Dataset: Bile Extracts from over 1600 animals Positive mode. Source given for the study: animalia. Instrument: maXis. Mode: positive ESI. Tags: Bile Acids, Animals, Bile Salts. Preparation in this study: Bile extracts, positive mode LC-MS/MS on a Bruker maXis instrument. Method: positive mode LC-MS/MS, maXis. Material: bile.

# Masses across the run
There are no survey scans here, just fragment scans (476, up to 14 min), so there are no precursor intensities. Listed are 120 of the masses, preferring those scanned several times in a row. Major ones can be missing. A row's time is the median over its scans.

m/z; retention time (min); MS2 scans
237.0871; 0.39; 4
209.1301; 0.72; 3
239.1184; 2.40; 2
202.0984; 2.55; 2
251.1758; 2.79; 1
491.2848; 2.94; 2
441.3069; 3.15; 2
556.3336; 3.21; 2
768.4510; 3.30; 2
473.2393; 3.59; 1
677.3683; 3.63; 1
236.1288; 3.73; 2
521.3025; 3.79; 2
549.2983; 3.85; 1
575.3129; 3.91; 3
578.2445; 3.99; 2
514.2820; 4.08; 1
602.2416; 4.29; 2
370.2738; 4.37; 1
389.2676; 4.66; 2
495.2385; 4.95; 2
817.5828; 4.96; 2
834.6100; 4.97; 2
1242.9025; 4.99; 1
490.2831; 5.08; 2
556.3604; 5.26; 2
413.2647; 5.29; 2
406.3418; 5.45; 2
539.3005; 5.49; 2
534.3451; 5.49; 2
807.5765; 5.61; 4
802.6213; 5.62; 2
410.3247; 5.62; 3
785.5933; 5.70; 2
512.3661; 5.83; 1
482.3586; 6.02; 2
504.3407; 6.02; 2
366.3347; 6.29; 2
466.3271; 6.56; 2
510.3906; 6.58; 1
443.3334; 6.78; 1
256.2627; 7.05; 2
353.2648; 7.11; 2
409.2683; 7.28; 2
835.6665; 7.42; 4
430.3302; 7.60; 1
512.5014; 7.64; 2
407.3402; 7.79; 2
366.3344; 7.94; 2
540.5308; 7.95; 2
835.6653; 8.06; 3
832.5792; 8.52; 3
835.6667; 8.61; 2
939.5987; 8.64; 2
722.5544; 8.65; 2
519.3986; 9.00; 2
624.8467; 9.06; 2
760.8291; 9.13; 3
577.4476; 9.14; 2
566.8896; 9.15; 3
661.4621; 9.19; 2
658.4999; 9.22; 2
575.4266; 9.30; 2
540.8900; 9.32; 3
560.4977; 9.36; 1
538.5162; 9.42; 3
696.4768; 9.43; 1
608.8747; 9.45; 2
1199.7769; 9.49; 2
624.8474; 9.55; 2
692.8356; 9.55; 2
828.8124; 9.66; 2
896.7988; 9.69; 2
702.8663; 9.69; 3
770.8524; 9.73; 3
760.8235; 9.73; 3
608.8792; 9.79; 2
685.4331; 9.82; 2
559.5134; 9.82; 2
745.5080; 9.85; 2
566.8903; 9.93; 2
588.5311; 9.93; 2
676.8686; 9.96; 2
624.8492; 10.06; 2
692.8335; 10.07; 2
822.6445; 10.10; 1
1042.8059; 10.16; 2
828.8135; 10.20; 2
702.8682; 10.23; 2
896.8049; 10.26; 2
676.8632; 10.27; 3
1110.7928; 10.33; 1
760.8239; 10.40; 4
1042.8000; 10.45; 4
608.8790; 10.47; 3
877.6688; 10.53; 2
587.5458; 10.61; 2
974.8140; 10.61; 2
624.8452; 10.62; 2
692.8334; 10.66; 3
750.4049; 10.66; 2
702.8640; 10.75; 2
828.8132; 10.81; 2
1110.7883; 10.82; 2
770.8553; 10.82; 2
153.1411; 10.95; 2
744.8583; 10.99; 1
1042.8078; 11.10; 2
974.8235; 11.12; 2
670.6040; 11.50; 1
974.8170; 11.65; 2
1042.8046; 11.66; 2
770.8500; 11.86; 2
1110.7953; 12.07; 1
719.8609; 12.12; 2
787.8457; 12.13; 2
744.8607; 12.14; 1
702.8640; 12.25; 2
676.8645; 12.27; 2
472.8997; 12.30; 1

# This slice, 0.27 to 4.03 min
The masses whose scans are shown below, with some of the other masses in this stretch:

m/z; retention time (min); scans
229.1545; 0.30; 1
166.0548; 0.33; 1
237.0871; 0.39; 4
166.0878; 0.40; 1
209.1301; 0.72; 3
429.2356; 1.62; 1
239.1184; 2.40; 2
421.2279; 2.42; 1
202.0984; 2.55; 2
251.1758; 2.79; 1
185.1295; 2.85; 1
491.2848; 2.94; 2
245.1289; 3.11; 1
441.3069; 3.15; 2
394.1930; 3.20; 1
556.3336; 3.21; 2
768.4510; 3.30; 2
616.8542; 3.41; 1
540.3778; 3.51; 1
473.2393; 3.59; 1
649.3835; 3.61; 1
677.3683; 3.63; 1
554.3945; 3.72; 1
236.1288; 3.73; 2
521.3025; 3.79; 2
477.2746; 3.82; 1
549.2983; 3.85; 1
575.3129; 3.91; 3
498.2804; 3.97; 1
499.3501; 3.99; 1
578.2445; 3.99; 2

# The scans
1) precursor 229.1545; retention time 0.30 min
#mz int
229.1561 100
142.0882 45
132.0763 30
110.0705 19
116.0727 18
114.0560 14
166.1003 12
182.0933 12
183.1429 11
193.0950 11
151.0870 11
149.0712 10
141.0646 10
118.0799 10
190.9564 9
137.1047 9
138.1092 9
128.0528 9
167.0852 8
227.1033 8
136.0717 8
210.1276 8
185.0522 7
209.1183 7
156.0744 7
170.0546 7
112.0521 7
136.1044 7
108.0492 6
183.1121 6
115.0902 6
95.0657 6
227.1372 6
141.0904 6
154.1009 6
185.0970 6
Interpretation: Composition C11H21N2O3+; not identified further. This scan alone may not settle the call.

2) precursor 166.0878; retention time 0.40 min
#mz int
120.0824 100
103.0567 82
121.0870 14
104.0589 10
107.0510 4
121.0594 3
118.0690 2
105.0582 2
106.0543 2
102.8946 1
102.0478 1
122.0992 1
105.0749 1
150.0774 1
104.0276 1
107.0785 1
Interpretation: Tentative composition C9H12NO2+. This scan alone may not settle the call. Some main peaks are unassigned, so the spectrum may be mixed.

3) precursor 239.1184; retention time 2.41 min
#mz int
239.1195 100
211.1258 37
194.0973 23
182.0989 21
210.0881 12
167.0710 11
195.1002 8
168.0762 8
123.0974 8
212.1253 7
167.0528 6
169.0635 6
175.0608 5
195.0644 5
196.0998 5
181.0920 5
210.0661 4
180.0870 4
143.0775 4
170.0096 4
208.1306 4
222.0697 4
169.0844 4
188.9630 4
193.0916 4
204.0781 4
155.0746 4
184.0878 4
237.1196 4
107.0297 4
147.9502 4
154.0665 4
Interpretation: Tentative composition C15H15N2O+.

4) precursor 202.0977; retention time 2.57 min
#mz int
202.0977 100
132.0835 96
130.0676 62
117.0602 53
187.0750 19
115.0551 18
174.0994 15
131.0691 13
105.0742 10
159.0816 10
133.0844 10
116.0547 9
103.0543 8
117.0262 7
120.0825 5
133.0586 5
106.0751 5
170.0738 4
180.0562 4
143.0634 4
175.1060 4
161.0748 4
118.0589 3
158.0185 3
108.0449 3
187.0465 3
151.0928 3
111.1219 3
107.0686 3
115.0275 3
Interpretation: Tentative composition C11H12N3O+. This scan alone may not settle the call. Some main peaks are unassigned, so the spectrum may be mixed.

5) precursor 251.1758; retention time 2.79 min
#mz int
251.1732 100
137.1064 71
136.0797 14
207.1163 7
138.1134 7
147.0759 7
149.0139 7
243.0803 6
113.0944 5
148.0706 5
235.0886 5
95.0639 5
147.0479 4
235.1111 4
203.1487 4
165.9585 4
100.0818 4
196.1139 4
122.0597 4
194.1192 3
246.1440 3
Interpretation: Tentative composition C14H23N2O2+. This scan alone may not settle the call. Estimated probability 0.81.
Peaks:
  122.0597 C7H8NO+ (C7H15NO lost)
  137.1064 C8H13N2+ (C6H10O2 lost)
  194.1192 C11H16NO2+ (C3H7N lost)

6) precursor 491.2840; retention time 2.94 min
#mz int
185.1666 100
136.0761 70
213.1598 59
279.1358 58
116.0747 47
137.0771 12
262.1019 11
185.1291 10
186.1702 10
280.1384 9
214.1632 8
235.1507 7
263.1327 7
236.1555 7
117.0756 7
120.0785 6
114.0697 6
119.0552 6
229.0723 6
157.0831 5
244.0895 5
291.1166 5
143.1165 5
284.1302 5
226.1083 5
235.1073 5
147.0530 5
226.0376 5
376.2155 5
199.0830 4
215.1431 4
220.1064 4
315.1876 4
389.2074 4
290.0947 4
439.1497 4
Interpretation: Likely formula C25H38N4O6 ([M+H]+, ion C25H39N4O6+). Estimated probability 0.92. Class: Polypeptides. This scan alone may not settle the call.
Peaks:
  136.0761 C8H10NO+
  143.1165 C7H15N2O+
  185.1291 C9H17N2O2+
  185.1666 C10H21N2O+
  199.0830 C7H11N4O3+
  213.1598 C11H21N2O2+
  215.1431 C15H19O+
  226.1083 C11H16NO4+
  235.1507 C18H19+
  244.0895 C16H10N3+
  262.1019 C9H16N3O6+
  263.1327 C16H15N4+
  279.1358 C14H19N2O4+
  284.1302 C17H18NO3+
  315.1876 C22H23N2+
  376.2155 C21H30NO5+ (C4H9N3O lost)
  389.2074 C21H29N2O5+ (C4H10N2O lost)

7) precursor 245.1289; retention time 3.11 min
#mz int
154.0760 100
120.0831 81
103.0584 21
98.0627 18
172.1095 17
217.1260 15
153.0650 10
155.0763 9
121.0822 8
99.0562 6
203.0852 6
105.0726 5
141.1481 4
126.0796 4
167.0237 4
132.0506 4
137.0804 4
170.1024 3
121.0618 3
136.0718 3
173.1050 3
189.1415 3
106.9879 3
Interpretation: Likely formula C14H16N2O2 ([M+H]+, ion C14H17N2O2+). This scan alone may not settle the call. Estimated probability 0.84.
Peaks:
  99.0562 C4H7N2O+ (C10H10O lost)
  120.0831 C8H10N+ (C6H7NO2 lost)
  153.0650 C7H9N2O2+ (C7H8 lost)
Chance of each structure for C14H16N2O2 [M+H]+:
  cyclo(L-Phe-D-Pro), O=C1NC(Cc2ccccc2)C(=O)N2CCCC12 0.24
  not listed 0.76

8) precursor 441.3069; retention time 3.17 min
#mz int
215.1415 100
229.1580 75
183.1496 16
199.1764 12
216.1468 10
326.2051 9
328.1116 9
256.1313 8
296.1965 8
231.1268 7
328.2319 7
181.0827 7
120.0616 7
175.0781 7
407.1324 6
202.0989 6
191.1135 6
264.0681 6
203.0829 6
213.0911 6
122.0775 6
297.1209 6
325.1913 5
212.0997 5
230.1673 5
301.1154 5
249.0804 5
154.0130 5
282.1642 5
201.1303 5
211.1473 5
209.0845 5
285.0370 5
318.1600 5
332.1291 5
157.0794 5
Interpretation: Likely formula C22H40N4O5 ([M+H]+, ion C22H41N4O5+). This scan alone may not settle the call. Estimated probability 0.88.
Peaks:
  154.0130 C6H4NO4+
  181.0827 C5H13N2O5+
  183.1496 C10H19N2O+
  191.1135 C6H15N4O3+
  201.1303 C14H17O+
  202.0989 C11H12N3O+
  203.0829 C11H11N2O2+
  213.0911 C14H13O2+
  230.1673 C14H20N3+
  231.1268 C12H15N4O+
  256.1313 C11H18N3O4+ (C11H23NO lost)
  296.1965 C15H26N3O3+ (C7H15NO2 lost)
  325.1913 C15H25N4O4+ (C7H16O lost)
  326.2051 C16H28N3O4+ (C6H13NO lost)
  328.2319 C21H30NO2+

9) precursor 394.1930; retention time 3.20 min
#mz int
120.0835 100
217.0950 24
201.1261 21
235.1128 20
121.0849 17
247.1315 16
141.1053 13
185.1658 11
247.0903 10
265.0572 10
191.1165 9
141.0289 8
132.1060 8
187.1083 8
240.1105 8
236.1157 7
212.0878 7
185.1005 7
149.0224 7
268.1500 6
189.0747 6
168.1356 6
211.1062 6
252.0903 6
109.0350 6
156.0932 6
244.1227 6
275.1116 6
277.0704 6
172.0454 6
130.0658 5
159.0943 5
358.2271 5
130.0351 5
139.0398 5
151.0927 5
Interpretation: Tentative composition C19H28N3O6+. This scan alone may not settle the call. Some main peaks are unassigned, so the spectrum may be mixed.

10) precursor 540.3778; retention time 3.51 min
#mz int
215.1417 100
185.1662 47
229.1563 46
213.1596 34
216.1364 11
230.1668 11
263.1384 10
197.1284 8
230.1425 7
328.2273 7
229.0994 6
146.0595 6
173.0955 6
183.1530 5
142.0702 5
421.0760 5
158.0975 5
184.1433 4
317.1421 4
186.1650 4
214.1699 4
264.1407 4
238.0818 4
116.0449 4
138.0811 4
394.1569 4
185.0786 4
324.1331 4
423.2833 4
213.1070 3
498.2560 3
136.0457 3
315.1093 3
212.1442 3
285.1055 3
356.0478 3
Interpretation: Likely formula C27H49N5O6 ([M+H]+, ion C27H50N5O6+). This scan alone may not settle the call. Estimated probability 0.76.
Peaks:
  146.0595 C9H8NO+
  158.0975 C11H12N+
  184.1433 C9H18N3O+
  185.1662 C10H21N2O+
  197.1284 C10H17N2O2+
  213.1596 C11H21N2O2+
  229.1563 C11H21N2O3+
  230.1425 C12H16N5+
  230.1668 C14H20N3+
  328.2273 C16H30N3O4+

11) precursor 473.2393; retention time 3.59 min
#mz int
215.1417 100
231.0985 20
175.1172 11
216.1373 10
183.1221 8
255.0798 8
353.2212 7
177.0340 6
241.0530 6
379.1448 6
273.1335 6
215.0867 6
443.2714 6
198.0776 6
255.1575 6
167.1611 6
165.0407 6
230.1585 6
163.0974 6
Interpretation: Likely formula C24H32N4O6 ([M+H]+, ion C24H33N4O6+). This scan alone may not settle the call. Estimated probability 0.86.
Peaks:
  198.0776 C9H12NO4+
  215.0867 C17H11+
  231.0985 C9H15N2O5+
Chance of each structure for C24H32N4O6 [M+H]+:
  CC(C)C(NC(=O)C1CCCN1C(=O)C(Cc1ccccc1)NC(=O)C1CCC(=O)N1)C(=O)O (in silico) 0.14
  not listed 0.86

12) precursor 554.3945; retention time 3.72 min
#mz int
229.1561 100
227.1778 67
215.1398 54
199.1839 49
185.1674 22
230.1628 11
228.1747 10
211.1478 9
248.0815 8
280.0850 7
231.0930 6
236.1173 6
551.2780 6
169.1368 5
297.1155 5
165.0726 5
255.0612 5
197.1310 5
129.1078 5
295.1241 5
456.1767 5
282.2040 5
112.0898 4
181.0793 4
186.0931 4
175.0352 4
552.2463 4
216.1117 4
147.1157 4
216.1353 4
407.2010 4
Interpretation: Likely formula C28H51N5O6 ([M+H]+, ion C28H52N5O6+). Estimated probability 0.82. Class: Polypeptides. This scan alone may not settle the call.
Peaks:
  147.1157 C11H15+
  175.0352 C5H7N2O5+
  185.1674 C10H21N2O+
  186.0931 C12H12NO+
  211.1478 C16H19+
  215.1398 C10H19N2O3+
  216.1353 C9H18N3O3+
  228.1747 C16H22N+
  229.1561 C11H21N2O3+
  230.1628 C9H20N5O2+
  231.0930 C16H11N2+
  255.0612 C10H11N2O6+
  295.1241 C21H15N2+

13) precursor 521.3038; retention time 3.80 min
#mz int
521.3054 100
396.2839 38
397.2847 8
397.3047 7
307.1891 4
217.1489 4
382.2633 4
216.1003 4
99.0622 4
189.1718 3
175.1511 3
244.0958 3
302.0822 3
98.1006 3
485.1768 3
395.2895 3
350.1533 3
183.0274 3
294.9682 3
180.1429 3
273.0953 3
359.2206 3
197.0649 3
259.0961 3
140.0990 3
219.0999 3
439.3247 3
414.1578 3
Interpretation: Tentative composition C28H45N2O5S+. This ion alone may not settle the call. Estimated probability 0.75.
Peaks:
  175.1511 C10H23S+
  197.0649 C10H13O2S+
  244.0958 C14H14NO3+
  259.0961 C15H15O4+
  273.0953 C16H17O2S+
  307.1891 C18H27O4+
  395.2895 C22H39N2O4+ (C6H6OS lost)
  397.3047 C22H41N2O4+ (C6H4OS lost)
  521.3054 precursor

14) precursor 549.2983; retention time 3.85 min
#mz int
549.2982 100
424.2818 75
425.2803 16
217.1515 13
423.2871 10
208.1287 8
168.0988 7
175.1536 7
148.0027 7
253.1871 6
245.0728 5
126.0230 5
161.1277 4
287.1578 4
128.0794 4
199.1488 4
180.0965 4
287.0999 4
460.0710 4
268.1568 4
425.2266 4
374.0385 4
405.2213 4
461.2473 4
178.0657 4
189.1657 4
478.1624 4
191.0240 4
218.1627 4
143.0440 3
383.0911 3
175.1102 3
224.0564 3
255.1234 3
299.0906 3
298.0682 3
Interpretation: Candidate ion formulas, none certain: C29H45N2O6S+ 0.10.

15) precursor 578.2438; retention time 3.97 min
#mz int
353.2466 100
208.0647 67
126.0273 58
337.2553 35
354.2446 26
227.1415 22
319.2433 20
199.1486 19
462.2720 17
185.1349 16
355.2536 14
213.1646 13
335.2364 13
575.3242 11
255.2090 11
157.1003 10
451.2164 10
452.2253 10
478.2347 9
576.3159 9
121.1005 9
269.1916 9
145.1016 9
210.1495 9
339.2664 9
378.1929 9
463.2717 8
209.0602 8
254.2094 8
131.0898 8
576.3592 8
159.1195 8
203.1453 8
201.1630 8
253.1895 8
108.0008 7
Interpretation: Tentative composition C26H44NO9S2+. Estimated probability 0.71. Class: Steroids and steroid derivatives.
Peaks:
  121.1005 C9H13+
  131.0898 C7H15S+
  145.1016 C11H13+
  157.1003 C12H13+
  159.1195 C9H19S+
  199.1486 C15H19+
  201.1630 C15H21+
  208.0647 C7H14NO4S+
  209.0602 C14H9O2+
  210.1495 C12H20NO2+
  213.1646 C16H21+
  227.1415 C16H19O+
  254.2094 C15H28NO2+
  255.2090 C19H27+
  335.2364 C24H31O+
  339.2664 C24H35O+
  353.2466 C24H33O2+
  478.2347 C22H40NO6S2+ (C4H4O3 lost)

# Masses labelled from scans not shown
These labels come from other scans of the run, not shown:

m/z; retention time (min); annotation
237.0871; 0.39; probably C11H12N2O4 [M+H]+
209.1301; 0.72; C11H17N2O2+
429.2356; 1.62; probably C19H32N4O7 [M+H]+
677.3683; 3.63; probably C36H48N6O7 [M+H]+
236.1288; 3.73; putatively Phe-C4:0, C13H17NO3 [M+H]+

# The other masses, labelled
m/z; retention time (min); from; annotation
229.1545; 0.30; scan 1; probably C11H21N2O3+
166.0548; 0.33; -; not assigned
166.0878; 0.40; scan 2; tentatively C9H12NO2+ (the spectrum may be mixed)
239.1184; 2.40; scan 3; tentatively C15H15N2O+
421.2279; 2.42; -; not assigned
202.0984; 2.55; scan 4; tentatively C11H12N3O+ (the spectrum may be mixed)
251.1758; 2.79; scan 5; tentatively C14H23N2O2+
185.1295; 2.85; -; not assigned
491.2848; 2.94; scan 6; probably C25H38N4O6 [M+H]+
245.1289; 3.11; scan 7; probably C14H16N2O2 [M+H]+
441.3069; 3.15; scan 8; probably C22H40N4O5 [M+H]+
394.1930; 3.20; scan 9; tentatively C19H28N3O6+ (the spectrum may be mixed)
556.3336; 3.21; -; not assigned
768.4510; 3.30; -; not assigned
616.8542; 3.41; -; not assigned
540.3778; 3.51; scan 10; probably C27H49N5O6 [M+H]+
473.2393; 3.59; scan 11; probably C24H32N4O6 [M+H]+
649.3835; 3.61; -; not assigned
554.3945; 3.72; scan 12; probably C28H51N5O6 [M+H]+
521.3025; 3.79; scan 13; tentatively C28H45N2O5S+
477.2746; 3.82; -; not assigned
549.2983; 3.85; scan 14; not assigned
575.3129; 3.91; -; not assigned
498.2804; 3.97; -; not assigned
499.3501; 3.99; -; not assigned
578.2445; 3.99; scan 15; tentatively C26H44NO9S2+